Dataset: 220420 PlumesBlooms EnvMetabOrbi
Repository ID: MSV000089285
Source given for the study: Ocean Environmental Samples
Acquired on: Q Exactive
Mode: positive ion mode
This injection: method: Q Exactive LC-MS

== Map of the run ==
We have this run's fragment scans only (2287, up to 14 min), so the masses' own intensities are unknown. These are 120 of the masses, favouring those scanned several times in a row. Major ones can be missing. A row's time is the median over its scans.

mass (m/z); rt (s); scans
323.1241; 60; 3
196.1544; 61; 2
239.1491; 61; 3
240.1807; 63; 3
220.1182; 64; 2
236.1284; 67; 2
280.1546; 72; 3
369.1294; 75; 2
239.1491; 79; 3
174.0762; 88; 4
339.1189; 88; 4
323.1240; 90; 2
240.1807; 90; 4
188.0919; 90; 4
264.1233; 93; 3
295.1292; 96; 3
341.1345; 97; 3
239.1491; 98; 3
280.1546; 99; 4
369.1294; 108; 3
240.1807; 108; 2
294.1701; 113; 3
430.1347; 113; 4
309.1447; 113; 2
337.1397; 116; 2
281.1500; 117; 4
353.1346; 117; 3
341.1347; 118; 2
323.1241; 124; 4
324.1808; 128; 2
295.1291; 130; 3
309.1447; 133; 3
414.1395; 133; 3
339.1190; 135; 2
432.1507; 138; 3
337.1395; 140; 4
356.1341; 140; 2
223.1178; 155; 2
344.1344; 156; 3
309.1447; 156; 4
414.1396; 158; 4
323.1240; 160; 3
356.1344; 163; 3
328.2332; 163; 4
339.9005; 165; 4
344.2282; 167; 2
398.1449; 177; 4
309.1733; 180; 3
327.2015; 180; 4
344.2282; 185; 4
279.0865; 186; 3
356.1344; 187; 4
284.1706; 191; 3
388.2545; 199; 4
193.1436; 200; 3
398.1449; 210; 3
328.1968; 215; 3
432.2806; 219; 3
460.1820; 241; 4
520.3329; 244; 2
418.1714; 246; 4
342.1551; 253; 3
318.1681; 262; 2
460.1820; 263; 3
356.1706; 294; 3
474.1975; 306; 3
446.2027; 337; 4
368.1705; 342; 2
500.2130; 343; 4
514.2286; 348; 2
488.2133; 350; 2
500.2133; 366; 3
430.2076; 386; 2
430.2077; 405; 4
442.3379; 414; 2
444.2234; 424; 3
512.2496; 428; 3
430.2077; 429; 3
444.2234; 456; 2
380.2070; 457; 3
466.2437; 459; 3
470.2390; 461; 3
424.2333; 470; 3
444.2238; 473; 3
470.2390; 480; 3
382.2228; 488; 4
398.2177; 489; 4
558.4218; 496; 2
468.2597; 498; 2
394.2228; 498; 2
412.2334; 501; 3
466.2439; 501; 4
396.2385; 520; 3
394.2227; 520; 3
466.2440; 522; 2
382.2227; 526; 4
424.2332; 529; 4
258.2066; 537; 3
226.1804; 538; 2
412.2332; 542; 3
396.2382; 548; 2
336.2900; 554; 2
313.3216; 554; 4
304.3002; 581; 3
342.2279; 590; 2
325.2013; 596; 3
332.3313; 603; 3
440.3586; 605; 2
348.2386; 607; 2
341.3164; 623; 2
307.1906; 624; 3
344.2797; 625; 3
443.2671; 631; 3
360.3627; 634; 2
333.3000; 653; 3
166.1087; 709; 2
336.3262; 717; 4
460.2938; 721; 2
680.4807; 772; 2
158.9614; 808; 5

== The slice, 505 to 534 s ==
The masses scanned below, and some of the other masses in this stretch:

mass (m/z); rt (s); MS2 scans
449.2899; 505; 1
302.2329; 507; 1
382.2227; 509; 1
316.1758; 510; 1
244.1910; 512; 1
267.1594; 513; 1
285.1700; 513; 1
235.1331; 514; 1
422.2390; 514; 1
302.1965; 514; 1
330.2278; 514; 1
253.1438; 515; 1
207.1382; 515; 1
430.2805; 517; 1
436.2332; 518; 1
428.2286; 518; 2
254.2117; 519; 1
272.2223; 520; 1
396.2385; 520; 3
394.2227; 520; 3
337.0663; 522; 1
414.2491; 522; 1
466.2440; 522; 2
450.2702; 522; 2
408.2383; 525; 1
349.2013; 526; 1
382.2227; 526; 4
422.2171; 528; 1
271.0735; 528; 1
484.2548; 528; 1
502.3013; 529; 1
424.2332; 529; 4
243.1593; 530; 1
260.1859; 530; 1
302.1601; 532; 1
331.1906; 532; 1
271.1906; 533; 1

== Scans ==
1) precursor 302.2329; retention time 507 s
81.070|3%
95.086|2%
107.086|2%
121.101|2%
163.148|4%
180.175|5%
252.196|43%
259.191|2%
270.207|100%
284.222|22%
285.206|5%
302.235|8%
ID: Ion C16H32NO4+, likely [M+H]+ of C16H31NO4; structure open. Confidence 0.99.
Chance of each structure for C16H31NO4 [M+H]+:
NCCOC(=O)CCCCCCCCCCCCC(=O)O, p=0.08
O=C(O)CCCCCCCCCCCCC(=O)NCCO (in silico), p=0.05
not listed, p=0.87

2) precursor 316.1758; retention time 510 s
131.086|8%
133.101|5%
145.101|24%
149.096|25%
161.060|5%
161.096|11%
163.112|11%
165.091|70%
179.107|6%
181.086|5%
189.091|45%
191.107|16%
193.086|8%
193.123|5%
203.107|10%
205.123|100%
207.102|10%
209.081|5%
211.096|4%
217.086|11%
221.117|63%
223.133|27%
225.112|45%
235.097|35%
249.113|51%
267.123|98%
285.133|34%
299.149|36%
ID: Assigned product ions: 267.123 C14H19O5+, 221.117 C13H17O3+, 205.123 C13H17O2+, 165.091 C10H13O2+. Ion C15H26NO6+, likely [M+NH4]+ of C15H22O6; structure open. Confidence 0.99.

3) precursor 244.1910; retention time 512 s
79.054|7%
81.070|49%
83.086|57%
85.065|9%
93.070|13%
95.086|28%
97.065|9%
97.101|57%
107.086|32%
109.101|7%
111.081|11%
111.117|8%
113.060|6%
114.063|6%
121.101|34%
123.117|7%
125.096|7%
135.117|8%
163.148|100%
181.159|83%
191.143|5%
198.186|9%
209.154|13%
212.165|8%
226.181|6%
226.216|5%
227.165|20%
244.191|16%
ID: Composition C13H26NO3+; not identified further. Confidence 1.00.

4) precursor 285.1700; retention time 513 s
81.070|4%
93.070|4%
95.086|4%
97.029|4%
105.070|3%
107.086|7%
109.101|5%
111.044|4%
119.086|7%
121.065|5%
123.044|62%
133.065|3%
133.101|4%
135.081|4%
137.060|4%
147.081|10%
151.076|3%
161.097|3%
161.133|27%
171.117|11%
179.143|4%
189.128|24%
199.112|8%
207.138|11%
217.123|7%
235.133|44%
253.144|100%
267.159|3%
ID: Peaks explained: 253.144 C14H21O4+, 235.133 C14H19O3+, 161.133 C12H17+, 123.044 C7H7O2+. Ion C15H25O5+, likely [M+H]+ of C15H24O5; structure open. Confidence 0.98.

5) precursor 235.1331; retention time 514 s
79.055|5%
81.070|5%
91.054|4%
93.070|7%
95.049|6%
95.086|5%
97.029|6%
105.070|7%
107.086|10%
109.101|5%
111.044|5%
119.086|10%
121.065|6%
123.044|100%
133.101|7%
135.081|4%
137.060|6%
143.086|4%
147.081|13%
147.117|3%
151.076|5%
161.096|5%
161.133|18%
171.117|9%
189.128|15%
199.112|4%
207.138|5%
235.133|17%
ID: Composition C14H19O3+; not identified further. Confidence 1.00.

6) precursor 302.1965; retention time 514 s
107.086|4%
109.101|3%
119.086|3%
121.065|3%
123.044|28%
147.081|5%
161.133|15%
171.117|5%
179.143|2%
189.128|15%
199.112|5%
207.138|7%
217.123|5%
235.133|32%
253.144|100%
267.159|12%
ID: Comes out with scan 4, and the two masses fit one molecule, C15H24O5, as [M+H]+ there and [M+NH4]+ here. That would make the ion C15H28NO5+.

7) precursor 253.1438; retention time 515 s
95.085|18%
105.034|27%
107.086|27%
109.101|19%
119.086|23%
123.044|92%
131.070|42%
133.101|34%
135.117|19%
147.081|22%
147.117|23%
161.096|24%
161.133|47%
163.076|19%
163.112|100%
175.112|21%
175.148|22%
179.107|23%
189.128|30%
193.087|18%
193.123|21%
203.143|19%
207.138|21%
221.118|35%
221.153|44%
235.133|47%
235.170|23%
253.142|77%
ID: Assigned ions: 163.112 C11H15O+, 161.133 C12H17+, 123.044 C7H7O2+. Composition C14H21O4+; not identified further. Confidence 1.00.

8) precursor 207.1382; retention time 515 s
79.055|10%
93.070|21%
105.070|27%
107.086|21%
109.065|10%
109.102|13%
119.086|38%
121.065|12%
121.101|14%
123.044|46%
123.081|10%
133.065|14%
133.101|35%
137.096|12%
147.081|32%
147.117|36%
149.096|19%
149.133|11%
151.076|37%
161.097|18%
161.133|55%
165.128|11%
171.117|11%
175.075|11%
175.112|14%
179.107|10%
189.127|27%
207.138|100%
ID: Assigned ions: 161.133 C12H17+, 123.044 C7H7O2+. Composition C13H19O2+; not identified further. Confidence 0.99.

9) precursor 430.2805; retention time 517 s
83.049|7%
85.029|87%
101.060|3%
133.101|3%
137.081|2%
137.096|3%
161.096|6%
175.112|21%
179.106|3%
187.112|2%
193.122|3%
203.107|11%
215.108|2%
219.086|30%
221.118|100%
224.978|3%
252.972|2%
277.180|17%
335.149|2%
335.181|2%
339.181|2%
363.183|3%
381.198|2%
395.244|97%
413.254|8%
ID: Composition C22H40NO7+; not identified further. Confidence 0.91.

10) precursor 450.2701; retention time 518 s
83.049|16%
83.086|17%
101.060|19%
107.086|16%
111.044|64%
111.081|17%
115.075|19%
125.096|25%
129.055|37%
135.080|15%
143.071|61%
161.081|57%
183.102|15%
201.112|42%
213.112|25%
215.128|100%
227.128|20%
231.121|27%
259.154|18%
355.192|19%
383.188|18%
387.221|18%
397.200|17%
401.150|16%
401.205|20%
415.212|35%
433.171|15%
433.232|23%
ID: Ion C21H40NO9+, likely [M+NH4]+ of C21H36O9; structure open. Confidence 0.95.

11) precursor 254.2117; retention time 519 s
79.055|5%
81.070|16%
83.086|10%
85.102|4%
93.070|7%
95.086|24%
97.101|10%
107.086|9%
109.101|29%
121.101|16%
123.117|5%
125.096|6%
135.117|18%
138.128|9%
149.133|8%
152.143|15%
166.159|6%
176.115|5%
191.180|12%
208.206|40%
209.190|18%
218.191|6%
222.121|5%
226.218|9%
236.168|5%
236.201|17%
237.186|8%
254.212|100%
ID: Composition C15H28NO2+; not identified further. Confidence 0.99.

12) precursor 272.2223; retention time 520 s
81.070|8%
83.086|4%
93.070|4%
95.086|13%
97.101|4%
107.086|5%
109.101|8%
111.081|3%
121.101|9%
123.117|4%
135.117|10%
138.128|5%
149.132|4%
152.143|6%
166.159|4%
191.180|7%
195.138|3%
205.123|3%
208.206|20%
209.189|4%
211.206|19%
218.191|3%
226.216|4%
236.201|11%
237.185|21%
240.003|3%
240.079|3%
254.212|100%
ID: Peaks explained: 254.212 C15H28NO2+, 237.185 C15H25O2+. Ion C15H30NO3+, likely [M+H]+ of C15H29NO3; structure open. Confidence 0.97.
Chance of each structure for C15H29NO3 [M+H]+:
15-amino-15-oxopentadecanoic acid, NC(=O)CCCCCCCCCCCCCC(=O)O (in silico), p=0.16
not listed, p=0.84

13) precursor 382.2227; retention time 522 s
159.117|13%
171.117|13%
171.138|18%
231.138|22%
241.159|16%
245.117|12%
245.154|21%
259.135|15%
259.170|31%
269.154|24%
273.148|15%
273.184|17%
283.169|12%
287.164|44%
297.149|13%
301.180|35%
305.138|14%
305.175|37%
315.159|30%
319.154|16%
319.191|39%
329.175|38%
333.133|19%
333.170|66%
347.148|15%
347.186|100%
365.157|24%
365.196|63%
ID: Assigned ions: 365.196 C20H29O6+, 347.186 C20H27O5+, 333.170 C19H25O5+, 287.164 C18H23O3+. Ion C20H32NO6+, likely [M+NH4]+ of C20H28O6; structure open. Confidence 0.98.

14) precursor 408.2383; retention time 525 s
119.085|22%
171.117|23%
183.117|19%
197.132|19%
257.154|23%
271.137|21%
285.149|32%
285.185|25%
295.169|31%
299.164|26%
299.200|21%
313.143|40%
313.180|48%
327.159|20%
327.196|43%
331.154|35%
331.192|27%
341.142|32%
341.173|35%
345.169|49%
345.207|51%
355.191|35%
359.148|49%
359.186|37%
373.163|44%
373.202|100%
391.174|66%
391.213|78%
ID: Ion C22H34NO6+, likely [M+NH4]+ of C22H30O6; structure open. Confidence 0.92.

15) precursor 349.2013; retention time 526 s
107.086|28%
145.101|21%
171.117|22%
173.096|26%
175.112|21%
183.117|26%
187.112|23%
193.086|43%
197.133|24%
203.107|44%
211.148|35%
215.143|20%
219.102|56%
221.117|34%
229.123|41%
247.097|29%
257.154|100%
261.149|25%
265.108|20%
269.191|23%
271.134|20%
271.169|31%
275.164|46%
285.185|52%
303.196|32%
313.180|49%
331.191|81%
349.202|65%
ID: Assigned product ions: 331.191 C20H27O4+, 313.180 C20H25O3+, 285.185 C19H25O2+, 275.164 C17H23O3+, 257.154 C17H21O2+, 219.102 C13H15O3+. Composition C20H29O5+; not identified further. Confidence 1.00.

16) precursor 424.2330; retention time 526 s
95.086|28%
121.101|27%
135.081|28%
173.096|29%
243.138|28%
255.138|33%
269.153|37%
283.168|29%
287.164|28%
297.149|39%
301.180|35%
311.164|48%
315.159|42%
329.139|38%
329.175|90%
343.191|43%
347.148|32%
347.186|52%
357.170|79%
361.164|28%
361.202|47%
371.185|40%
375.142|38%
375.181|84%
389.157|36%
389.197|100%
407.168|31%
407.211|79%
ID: Assigned product ions: 389.197 C22H29O6+, 375.181 C21H27O6+, 329.175 C20H25O4+. Ion C22H34NO7+, likely [M+NH4]+ of C22H30O7; structure open. Confidence 0.96.

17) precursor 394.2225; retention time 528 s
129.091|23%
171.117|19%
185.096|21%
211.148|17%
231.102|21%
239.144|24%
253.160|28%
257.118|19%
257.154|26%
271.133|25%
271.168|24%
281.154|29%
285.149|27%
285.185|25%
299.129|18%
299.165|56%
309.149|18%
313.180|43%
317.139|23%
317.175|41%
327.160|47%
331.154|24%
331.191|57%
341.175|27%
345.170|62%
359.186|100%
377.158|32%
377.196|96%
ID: Ion C21H32NO6+, likely [M+NH4]+ of C21H28O6; structure open. Confidence 0.96.

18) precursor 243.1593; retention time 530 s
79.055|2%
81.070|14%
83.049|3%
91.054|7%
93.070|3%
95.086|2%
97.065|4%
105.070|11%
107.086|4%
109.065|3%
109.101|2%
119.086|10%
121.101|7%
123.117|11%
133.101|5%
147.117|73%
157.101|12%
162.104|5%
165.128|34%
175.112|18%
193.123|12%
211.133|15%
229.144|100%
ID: Tentatively the lipid FA 12:2;O2 methyl ester (C13H22O4, [M+H]+). Confidence 0.55.

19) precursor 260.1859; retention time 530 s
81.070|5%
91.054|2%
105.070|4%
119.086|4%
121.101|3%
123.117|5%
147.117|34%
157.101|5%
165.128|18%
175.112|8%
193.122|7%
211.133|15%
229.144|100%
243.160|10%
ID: Appears at about the same time as scan 18, and together they fit one molecule, C13H22O4, as [M+H]+ there and [M+NH4]+ here. That would make the ion C13H26NO4+.

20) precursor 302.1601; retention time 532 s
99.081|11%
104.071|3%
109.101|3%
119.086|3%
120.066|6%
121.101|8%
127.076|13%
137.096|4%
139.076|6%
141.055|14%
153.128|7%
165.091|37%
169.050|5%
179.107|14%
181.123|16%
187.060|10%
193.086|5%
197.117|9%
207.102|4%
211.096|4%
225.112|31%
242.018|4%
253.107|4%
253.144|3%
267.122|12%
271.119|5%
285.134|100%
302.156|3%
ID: Ion C14H24NO6+, likely [M+NH4]+ of C14H20O6; structure open. Confidence 0.98.

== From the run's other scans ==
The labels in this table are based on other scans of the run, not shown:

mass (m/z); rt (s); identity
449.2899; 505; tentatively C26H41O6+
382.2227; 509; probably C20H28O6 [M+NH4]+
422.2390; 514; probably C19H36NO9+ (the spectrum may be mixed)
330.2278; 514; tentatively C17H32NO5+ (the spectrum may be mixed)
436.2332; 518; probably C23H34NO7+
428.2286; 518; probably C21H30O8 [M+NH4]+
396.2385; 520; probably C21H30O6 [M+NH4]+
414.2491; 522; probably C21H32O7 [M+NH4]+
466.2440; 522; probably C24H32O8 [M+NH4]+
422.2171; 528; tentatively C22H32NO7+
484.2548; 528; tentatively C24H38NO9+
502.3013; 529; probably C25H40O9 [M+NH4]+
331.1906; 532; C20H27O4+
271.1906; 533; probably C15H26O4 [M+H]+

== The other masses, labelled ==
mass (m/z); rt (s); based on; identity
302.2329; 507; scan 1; probably C16H31NO4 [M+H]+
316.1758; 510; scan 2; probably C15H22O6 [M+NH4]+
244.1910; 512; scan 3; C13H26NO3+
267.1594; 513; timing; probably [M+H-H2O]+ of the molecule that gives 285.1700 (C15H24O5)
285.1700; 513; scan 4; probably C15H24O5 [M+H]+
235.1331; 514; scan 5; C14H19O3+
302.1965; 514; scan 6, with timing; probably [M+NH4]+ of the molecule that gives 285.1700 (C15H24O5)
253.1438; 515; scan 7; C14H21O4+
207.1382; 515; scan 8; C13H19O2+
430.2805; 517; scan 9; C22H40NO7+
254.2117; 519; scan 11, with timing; probably [M+H-H2O]+ of the molecule that gives 272.2223 (C15H29NO3)
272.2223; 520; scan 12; probably C15H29NO3 [M+H]+
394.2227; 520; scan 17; probably C21H28O6 [M+NH4]+
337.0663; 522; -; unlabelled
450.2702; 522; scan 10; probably C21H36O9 [M+NH4]+
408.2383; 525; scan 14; probably C22H30O6 [M+NH4]+
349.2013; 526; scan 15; C20H29O5+
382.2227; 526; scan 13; probably C20H28O6 [M+NH4]+
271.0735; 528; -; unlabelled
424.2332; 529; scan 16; probably C22H30O7 [M+NH4]+
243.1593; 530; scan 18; tentatively FA 12:2;O2 methyl ester, C13H22O4 [M+H]+
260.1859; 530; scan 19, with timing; probably [M+NH4]+ of the molecule that gives 243.1593 (tentatively FA 12:2;O2 methyl ester)
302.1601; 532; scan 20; probably C14H20O6 [M+NH4]+

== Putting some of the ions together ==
- At 513 s, 3 masses probably come from one molecule, C15H24O5: 285.1700 [M+H]+, 302.1965 [M+NH4]+ and 267.1594 [M+H-H2O]+.
- At 520 s, 2 masses probably come from one molecule, C15H29NO3: 272.2223 [M+H]+ and 254.2117 [M+H-H2O]+.
- At 530 s, 2 masses probably come from one molecule, tentatively FA 12:2;O2 methyl ester (C13H22O4): 243.1593 [M+H]+ and 260.1859 [M+NH4]+.